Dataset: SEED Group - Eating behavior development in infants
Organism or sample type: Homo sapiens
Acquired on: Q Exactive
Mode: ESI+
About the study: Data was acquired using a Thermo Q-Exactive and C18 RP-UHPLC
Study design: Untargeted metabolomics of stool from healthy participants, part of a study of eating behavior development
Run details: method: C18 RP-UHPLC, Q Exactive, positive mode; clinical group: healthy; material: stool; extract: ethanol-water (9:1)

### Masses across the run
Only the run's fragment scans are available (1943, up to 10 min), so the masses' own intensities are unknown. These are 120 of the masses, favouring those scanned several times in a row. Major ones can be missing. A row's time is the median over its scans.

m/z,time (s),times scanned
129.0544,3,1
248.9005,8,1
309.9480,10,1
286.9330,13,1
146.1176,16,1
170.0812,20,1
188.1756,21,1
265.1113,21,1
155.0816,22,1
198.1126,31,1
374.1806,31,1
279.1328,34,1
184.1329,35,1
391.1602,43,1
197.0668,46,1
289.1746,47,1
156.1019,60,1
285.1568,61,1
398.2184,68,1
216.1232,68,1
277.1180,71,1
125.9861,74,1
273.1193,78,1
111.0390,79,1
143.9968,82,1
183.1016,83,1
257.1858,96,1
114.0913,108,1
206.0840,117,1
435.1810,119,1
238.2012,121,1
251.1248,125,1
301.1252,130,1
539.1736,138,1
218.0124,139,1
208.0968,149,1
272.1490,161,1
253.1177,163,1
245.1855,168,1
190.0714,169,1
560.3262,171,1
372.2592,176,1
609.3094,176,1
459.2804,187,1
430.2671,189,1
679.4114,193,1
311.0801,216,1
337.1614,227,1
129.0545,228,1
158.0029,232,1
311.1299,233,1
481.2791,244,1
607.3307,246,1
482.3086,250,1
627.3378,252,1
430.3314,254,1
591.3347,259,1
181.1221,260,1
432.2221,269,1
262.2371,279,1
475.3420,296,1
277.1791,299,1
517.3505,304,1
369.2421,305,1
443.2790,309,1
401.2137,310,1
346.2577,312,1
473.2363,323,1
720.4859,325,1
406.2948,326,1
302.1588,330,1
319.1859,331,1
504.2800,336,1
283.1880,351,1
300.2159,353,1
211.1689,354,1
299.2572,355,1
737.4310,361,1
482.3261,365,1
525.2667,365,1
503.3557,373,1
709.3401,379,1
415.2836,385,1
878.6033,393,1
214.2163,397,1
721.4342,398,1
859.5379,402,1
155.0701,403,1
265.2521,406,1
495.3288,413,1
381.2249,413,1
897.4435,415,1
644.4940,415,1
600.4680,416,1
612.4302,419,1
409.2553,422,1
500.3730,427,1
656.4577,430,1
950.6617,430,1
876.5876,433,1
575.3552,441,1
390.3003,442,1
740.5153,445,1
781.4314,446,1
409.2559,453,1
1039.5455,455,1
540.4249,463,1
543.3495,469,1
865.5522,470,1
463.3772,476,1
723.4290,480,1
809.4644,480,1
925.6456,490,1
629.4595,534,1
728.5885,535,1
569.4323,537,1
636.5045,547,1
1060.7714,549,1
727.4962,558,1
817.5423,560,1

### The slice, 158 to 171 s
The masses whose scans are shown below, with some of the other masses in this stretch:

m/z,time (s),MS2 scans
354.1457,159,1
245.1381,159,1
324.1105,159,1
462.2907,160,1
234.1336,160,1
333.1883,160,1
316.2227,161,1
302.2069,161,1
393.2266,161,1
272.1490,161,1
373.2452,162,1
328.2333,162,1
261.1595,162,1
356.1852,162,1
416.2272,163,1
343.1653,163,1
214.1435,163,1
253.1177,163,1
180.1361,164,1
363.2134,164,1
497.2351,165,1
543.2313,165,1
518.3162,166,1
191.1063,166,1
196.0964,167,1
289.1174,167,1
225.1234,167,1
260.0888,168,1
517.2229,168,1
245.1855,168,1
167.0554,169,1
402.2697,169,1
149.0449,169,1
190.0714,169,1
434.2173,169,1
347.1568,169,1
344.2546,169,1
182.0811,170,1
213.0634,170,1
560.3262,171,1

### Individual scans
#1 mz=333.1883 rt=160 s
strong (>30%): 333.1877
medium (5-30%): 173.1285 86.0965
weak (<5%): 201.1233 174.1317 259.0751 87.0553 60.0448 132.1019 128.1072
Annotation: Small ions: 132.1019 C6H14NO2+, 128.1072 C7H14NO+, 87.0553 C3H7N2O+, 86.0965 C5H12N+, 60.0448 C2H6NO+. Possible markers: 86.0965 (leucine or isoleucine immonium). No confident formula. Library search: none.

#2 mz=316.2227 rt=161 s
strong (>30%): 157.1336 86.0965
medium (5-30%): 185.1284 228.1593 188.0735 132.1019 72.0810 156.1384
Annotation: Likely formula C15H29N3O4 ([M+H]+, ion C15H30N3O4+). Confidence 0.99.
Peaks: 72.0810: C4H10N+; 86.0965: C5H12N+; 132.1019: C6H14NO2+; 156.1384: C9H18NO+; 157.1336: C8H17N2O+; 185.1284: C9H17N2O2+; 228.1593: C12H22NO3+ (C3H8N2O lost)
Structure candidates for C15H29N3O4 [M+H]+, most likely first: Ala-Ile-Ile, CCC(C)C(NC(=O)C(NC(=O)C(C)N)C(C)CC)C(=O)O, p=8%; Ala-Ile-Leu, CCC(C)C(NC(=O)C(C)N)C(=O)NC(CC(C)C)C(=O)O, p=6%; Ala-Leu-Ile, CCC(C)C(NC(=O)C(CC(C)C)NC(=O)C(C)N)C(=O)O, p=5%; Ala-Leu-Leu, CC(C)CC(NC(=O)C(CC(C)C)NC(=O)C(C)N)C(=O)O, p=3%; other, p=78%

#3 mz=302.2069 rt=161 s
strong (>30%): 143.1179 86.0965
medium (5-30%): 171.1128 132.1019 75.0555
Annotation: Likely formula C14H27N3O4 ([M+H]+, ion C14H28N3O4+). Confidence 0.99.
Peaks: 75.0555: C2H7N2O+; 86.0965: C5H12N+; 132.1019: C6H14NO2+; 143.1179: C7H15N2O+; 171.1128: C8H15N2O2+
Structure candidates for C14H27N3O4 [M+H]+, most likely first: Gly-Ile-Ile, CCC(C)C(NC(=O)C(NC(=O)CN)C(C)CC)C(=O)O, p=17%; Gly-Leu-Ile, CCC(C)C(NC(=O)C(CC(C)C)NC(=O)CN)C(=O)O, p=5%; Gly-Ile-Leu, CCC(C)C(NC(=O)CN)C(=O)NC(CC(C)C)C(=O)O, p=4%; other, p=74%

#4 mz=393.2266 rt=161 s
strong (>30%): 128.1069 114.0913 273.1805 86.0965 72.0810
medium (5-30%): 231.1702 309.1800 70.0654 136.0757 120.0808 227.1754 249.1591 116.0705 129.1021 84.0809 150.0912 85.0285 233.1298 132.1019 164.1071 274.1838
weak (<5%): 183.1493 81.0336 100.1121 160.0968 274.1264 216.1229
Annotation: Small ions: 164.1071 C10H14NO+, 120.0808 C8H10N+, 116.0705 C5H10NO2+, 86.0965 C5H12N+, 85.0285 C4H5O2+, 84.0809 C5H10N+, 72.0810 C4H10N+, 70.0654 C4H8N+. Possible markers: 86.0965 (leucine or isoleucine immonium), 70.0654 (proline immonium). No confident formula. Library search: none.

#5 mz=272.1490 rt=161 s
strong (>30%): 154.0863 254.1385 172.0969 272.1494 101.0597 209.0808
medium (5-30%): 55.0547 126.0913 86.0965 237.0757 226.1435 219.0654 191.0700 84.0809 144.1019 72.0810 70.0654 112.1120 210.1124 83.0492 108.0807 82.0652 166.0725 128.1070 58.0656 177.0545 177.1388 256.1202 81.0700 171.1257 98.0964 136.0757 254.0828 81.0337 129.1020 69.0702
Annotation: Likely formula C13H21NO5 ([M+H]+, ion C13H22NO5+). Confidence 0.84.
Peaks: 55.0547: C4H7+; 58.0656: C3H8N+; 69.0702: C5H9+; 70.0654: C4H8N+; 72.0810: C4H10N+; 81.0337: C5H5O+; 81.0700: C6H9+; 82.0652: C5H8N+; 83.0492: C5H7O+; 84.0809: C5H10N+; 86.0965: C5H12N+; 98.0964: C6H12N+; 101.0597: C5H9O2+; 108.0807: C7H10N+; 112.1120: C7H14N+; 126.0913: C7H12NO+; 128.1070: C7H14NO+; 136.0757: C8H10NO+; 144.1019: C7H14NO2+; 154.0863: C8H12NO2+; 172.0969: C8H14NO3+; 177.0545: C10H9O3+; 191.0700: C11H11O3+; 209.0808: C11H13O4+; 210.1124: C11H16NO3+ (C2H6O2 lost); 226.1435: C12H20NO3+ (CH2O2 lost); 254.1385: C13H20NO4+ (H2O lost); 272.1494: C13H22NO5+ (precursor)

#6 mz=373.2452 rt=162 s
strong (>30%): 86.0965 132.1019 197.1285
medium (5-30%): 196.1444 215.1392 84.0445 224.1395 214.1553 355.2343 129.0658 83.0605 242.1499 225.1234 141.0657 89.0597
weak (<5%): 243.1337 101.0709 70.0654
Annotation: Tentatively Gln-Leu-Ile, CCC(C)C(NC(=O)C(CC(C)C)NC(=O)C(N)CCC(N)=O)C(=O)O or a related isomer (C17H32N4O5, [M+H]+). Confidence 0.51. Class: Carboxylic acids and derivatives.
Peaks: 70.0654: C4H8N+; 83.0605: C4H7N2+; 84.0445: C4H6NO+; 86.0965: C5H12N+; 101.0709: C4H9N2O+; 129.0658: C5H9N2O2+; 132.1019: C6H14NO2+; 141.0657: C6H9N2O2+; 196.1444: C10H18N3O+; 197.1285: C10H17N2O2+; 214.1553: C10H20N3O2+; 215.1392: C10H19N2O3+; 224.1395: C11H18N3O2+; 225.1234: C11H17N2O3+; 242.1499: C11H20N3O3+; 243.1337: C11H19N2O4+; 355.2343: C17H31N4O4+ (H2O lost)

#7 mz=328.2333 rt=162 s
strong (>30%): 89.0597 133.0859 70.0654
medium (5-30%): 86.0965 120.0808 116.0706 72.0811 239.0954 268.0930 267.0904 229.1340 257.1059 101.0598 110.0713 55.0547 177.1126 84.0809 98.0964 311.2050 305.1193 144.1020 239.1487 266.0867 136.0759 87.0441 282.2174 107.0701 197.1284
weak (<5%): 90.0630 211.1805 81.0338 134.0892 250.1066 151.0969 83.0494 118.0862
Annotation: Tentative composition C14H34NO7+. Confidence 0.87. Class: Organooxygen compounds. A better scan would help confirm this.
Peaks: 55.0547: C4H7+; 81.0338: C5H5O+; 83.0494: C5H7O+; 87.0441: C4H7O2+; 89.0597: C4H9O2+; 101.0598: C5H9O2+; 107.0701: C4H11O3+; 133.0859: C6H13O3+; 151.0969: C6H15O4+; 177.1126: C8H17O4+; 239.1487: C10H23O6+ (C4H11NO lost); 311.2050: C14H31O7+ (NH3 lost)

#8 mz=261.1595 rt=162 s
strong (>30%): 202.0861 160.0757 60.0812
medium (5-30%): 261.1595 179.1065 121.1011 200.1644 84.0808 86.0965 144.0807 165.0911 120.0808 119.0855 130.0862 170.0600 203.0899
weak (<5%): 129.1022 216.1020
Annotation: [M]+ of C15H21N2O2; best candidate, uncertain: COC(=O)C(Cc1c[nH]c2ccccc12)[N+](C)(C)C. Confidence 0.69. Class: Carboxylic acids and derivatives.
Peaks: 60.0812: C3H10N+; 84.0808: C5H10N+; 86.0965: C5H12N+; 119.0855: C9H11+; 120.0808: C8H10N+; 129.1022: C6H13N2O+; 130.0862: C6H12NO2+; 144.0807: C10H10N+; 160.0757: C10H10NO+; 165.0911: C10H13O2+ (C5H8N2 lost); 179.1065: C11H15O2+ (C4H6N2 lost); 202.0861: C12H12NO2+ (C3H9N lost); 216.1020: C13H14NO2+ (C2H7N lost); 261.1595: C15H21N2O2+ (precursor)
Structure candidates for C15H21N2O2 [M]+, most likely first: COC(=O)C(Cc1c[nH]c2ccccc12)[N+](C)(C)C, p=69%; other, p=31%

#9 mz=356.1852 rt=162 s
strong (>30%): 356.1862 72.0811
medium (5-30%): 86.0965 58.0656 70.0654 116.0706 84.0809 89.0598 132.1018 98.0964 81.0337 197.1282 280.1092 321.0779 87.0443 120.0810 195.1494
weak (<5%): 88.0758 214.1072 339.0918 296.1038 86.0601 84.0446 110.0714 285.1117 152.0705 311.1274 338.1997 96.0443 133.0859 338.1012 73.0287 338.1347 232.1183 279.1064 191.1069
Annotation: Tentative composition C21H26NO4+. A better scan would help confirm this. Confidence 0.81.
Peaks: 58.0656: C3H8N+; 70.0654: C4H8N+; 72.0811: C4H10N+; 73.0287: C3H5O2+; 81.0337: C5H5O+; 84.0446: C4H6NO+; 84.0809: C5H10N+; 86.0601: C4H8NO+; 86.0965: C5H12N+; 87.0443: C4H7O2+; 88.0758: C4H10NO+; 96.0443: C5H6NO+; 98.0964: C6H12N+; 116.0706: C5H10NO2+; 120.0810: C8H10N+; 132.1018: C6H14NO2+; 152.0705: C8H10NO2+; 191.1069: C12H15O2+; 214.1072: C10H16NO4+; 280.1092: C18H16O3+•; 285.1117: C17H17O4+ (C4H9N lost); 311.1274: C19H19O4+ (C2H7N lost); 356.1862: C21H26NO4+ (precursor)

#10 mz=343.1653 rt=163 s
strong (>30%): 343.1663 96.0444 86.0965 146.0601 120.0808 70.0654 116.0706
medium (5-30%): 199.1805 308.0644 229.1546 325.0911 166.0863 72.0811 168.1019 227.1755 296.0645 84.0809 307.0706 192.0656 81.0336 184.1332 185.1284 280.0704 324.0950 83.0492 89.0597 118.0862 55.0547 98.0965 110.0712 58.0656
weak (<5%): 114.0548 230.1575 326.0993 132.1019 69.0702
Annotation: Tentative composition C19H23N2O4+. Another ion of the same compound would help confirm this. Confidence 0.66.
Peaks: 55.0547: C4H7+; 58.0656: C3H8N+; 69.0702: C5H9+; 70.0654: C4H8N+; 72.0811: C4H10N+; 81.0336: C5H5O+; 83.0492: C5H7O+; 84.0809: C5H10N+; 86.0965: C5H12N+; 96.0444: C5H6NO+; 98.0965: C6H12N+; 114.0548: C5H8NO2+; 116.0706: C5H10NO2+; 118.0862: C5H12NO2+; 120.0808: C8H10N+; 132.1019: C6H14NO2+; 146.0601: C9H8NO+; 166.0863: C9H12NO2+; 168.1019: C9H14NO2+; 184.1332: C10H18NO2+; 185.1284: C9H17N2O2+; 192.0656: C10H10NO3+; 343.1663: C19H23N2O4+ (precursor)

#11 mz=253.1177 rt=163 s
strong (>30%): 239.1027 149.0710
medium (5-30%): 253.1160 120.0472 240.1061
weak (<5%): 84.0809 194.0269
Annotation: Likely formula C12H16N2O4 ([M+H]+, ion C12H17N2O4+). Confidence 0.92.
Peaks: 84.0809: C5H10N+; 149.0710: C8H9N2O+; 239.1027: C11H15N2O4+ (CH2 lost); 253.1160: C12H17N2O4+ (precursor)

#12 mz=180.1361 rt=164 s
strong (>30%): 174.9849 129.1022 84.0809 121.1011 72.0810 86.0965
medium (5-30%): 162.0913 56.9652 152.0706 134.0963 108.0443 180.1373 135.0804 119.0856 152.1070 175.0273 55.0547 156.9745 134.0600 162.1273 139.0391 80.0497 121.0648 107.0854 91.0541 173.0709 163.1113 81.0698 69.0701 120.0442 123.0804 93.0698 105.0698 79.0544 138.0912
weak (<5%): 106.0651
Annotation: Tentative composition C9H19NNaO+. Another ion of the same compound would help confirm this.

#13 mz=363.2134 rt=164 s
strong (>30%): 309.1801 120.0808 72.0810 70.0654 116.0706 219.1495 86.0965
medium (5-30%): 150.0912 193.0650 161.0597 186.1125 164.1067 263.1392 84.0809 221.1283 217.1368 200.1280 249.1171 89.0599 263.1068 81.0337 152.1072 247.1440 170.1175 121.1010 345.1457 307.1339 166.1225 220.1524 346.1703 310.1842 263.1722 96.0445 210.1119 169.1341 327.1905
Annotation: Small ions: 169.1341 C9H17N2O+, 152.1072 C9H14NO+, 120.0808 C8H10N+, 116.0706 C5H10NO2+, 96.0445 C5H6NO+, 89.0599 C4H9O2+, 86.0965 C5H12N+, 84.0809 C5H10N+, 81.0337 C5H5O+, 72.0810 C4H10N+, 70.0654 C4H8N+. Possible markers: 120.0808 (phenylalanine immonium), 86.0965 (leucine or isoleucine immonium), 70.0654 (proline immonium). Tentative formulas, best first: C16H31N2O7+, score 0.09. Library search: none.

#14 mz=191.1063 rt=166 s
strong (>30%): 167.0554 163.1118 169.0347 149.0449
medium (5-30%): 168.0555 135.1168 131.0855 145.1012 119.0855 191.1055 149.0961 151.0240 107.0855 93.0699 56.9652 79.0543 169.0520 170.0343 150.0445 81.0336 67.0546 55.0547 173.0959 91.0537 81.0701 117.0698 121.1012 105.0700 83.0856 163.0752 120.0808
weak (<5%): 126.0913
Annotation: The ion is C12H15O2+. Much of the strong signal is not assigned to this ion.

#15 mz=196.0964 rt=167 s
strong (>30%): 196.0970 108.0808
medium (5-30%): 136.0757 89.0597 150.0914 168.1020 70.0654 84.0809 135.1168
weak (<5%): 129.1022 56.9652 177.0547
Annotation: Likely formula C10H13NO3 ([M+H]+, ion C10H14NO3+). Confidence 0.88.
Peaks: 70.0654: C4H8N+; 84.0809: C5H10N+; 89.0597: C4H9O2+; 108.0808: C7H10N+ (C3H4O3 lost); 136.0757: C8H10NO+ (C2H4O2 lost); 150.0914: C9H12NO+ (CH2O2 lost); 168.1020: C9H14NO2+ (CO lost); 196.0970: C10H14NO3+ (precursor)
Structure candidates for C10H13NO3 [M+H]+, most likely first: 3-(5-formyl-2,4-dimethyl-1H-pyrrol-3-yl)propanoic acid, Cc1[nH]c(C=O)c(C)c1CCC(=O)O, p=47%; 3-(2-formyl-4,5-dimethyl-1H-pyrrol-3-yl)propanoic acid, Cc1[nH]c(C=O)c(CCC(=O)O)c1C, p=4%; 3-(4-ethyl-5-formyl-1H-pyrrol-3-yl)propanoic acid, CCc1c(CCC(=O)O)c[nH]c1C=O, p=3%; 3-(3-formyl-2,4-dimethylpyrrol-1-yl)propanoic acid, Cc1cn(CCC(=O)O)c(C)c1C=O, p=3%; other, p=43%

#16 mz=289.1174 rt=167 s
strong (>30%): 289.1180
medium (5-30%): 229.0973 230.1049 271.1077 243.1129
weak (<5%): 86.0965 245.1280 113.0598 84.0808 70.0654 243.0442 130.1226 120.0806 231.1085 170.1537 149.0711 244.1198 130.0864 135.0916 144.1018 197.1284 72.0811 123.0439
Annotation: C15H17N2O4+ fits the precursor's mass; [M+H]+ of C15H16N2O4. Structure not assigned.
Peaks: 70.0654: C4H8N+; 72.0811: C4H10N+; 84.0808: C5H10N+; 86.0965: C5H12N+; 113.0598: C6H9O2+; 120.0806: C8H10N+; 123.0439: C7H7O2+; 130.0864: C6H12NO2+; 135.0916: C8H11N2+; 149.0711: C8H9N2O+; 229.0973: C13H13N2O2+ (C2H4O2 lost); 230.1049: C13H14N2O2+•; 243.1129: C14H15N2O2+ (CH2O2 lost); 245.1280: C14H17N2O2+ (CO2 lost); 271.1077: C15H15N2O3+ (H2O lost); 289.1180: C15H17N2O4+ (precursor)

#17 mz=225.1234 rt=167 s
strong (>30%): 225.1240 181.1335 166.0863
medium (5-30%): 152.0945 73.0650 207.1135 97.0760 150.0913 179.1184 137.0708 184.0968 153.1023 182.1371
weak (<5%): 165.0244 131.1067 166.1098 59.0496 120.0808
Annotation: Likely formula C11H16N2O3 ([M+H]+, ion C11H17N2O3+). Confidence 0.91.
Peaks: 59.0496: C3H7O+; 73.0650: C4H9O+; 97.0760: C5H9N2+; 120.0808: C8H10N+; 131.1067: C7H15O2+ (C4H2N2O lost); 137.0708: C7H9N2O+ (C4H8O2 lost); 150.0913: C9H12NO+ (C2H5NO2 lost); 152.0945: C8H12N2O+•; 153.1023: C8H13N2O+ (C3H4O2 lost); 166.0863: C9H12NO2+ (C2H5NO lost); 179.1184: C10H15N2O+ (CH2O2 lost); 181.1335: C10H17N2O+ (CO2 lost); 184.0968: C9H14NO3+ (C2H3N lost); 207.1135: C11H15N2O2+ (H2O lost); 225.1240: C11H17N2O3+ (precursor)

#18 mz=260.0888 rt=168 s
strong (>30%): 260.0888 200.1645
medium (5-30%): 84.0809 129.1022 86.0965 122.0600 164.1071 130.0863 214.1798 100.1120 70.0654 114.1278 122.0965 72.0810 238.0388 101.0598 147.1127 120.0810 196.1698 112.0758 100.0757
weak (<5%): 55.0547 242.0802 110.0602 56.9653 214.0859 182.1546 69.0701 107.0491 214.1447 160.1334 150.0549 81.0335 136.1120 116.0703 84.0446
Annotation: Likely formula C12H15NO4 ([M+Na]+, ion C12H15NNaO4+). Another ion of the same compound would help confirm this. Confidence 0.75.
Peaks: 55.0547: C4H7+; 69.0701: C5H9+; 70.0654: C4H8N+; 72.0810: C4H10N+; 81.0335: C5H5O+; 84.0446: C4H6NO+; 84.0809: C5H10N+; 86.0965: C5H12N+; 100.0757: C5H10NO+; 101.0598: C5H9O2+; 107.0491: C7H7O+; 110.0602: C6H8NO+; 112.0758: C6H10NO+; 116.0703: C5H10NO2+; 120.0810: C8H10N+; 122.0600: C7H8NO+; 122.0965: C8H12N+; 130.0863: C6H12NO2+; 136.1120: C9H14N+; 150.0549: C8H8NO2+; 164.1071: C10H14NO+ (C2HNaO3 lost); 260.0888: C12H15NNaO4+ (precursor)

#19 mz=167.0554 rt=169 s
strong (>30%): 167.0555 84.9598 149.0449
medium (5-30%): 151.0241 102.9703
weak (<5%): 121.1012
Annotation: Losses from the precursor: H2O to 149.0449. No confident formula. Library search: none.

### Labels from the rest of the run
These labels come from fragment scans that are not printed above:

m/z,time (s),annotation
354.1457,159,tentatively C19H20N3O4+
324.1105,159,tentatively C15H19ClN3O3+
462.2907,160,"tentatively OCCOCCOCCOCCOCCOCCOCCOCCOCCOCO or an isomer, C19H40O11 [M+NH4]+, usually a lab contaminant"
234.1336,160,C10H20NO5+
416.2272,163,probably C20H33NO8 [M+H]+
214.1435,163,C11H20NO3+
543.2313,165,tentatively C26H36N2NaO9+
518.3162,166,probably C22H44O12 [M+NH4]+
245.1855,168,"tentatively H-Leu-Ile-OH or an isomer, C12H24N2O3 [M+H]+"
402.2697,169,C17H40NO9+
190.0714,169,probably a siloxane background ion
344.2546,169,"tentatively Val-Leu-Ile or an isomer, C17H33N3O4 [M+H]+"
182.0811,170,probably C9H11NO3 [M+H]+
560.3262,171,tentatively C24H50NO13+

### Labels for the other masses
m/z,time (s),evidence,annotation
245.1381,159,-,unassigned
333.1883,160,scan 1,unassigned
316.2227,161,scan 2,probably C15H29N3O4 [M+H]+
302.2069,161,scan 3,probably C14H27N3O4 [M+H]+
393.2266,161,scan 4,unassigned
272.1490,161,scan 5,probably C13H21NO5 [M+H]+
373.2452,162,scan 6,"tentatively Gln-Leu-Ile or an isomer, C17H32N4O5 [M+H]+"
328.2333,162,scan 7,tentatively C14H34NO7+
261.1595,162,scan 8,"tentatively COC(=O)C(Cc1c[nH]c2ccccc12)[N+](C)(C)C, C15H21N2O2 [M]+"
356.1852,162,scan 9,tentatively C21H26NO4+
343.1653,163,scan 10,tentatively C19H23N2O4+
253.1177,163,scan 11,probably C12H16N2O4 [M+H]+
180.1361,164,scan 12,tentatively C9H19NNaO+
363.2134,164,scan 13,unassigned
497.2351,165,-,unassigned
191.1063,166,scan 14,probably C12H15O2+ (the spectrum may be mixed)
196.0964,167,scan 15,probably C10H13NO3 [M+H]+
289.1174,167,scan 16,probably C15H16N2O4 [M+H]+
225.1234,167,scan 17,probably C11H16N2O3 [M+H]+
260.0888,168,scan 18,probably C12H15NO4 [M+Na]+
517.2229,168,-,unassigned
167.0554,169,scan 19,unassigned
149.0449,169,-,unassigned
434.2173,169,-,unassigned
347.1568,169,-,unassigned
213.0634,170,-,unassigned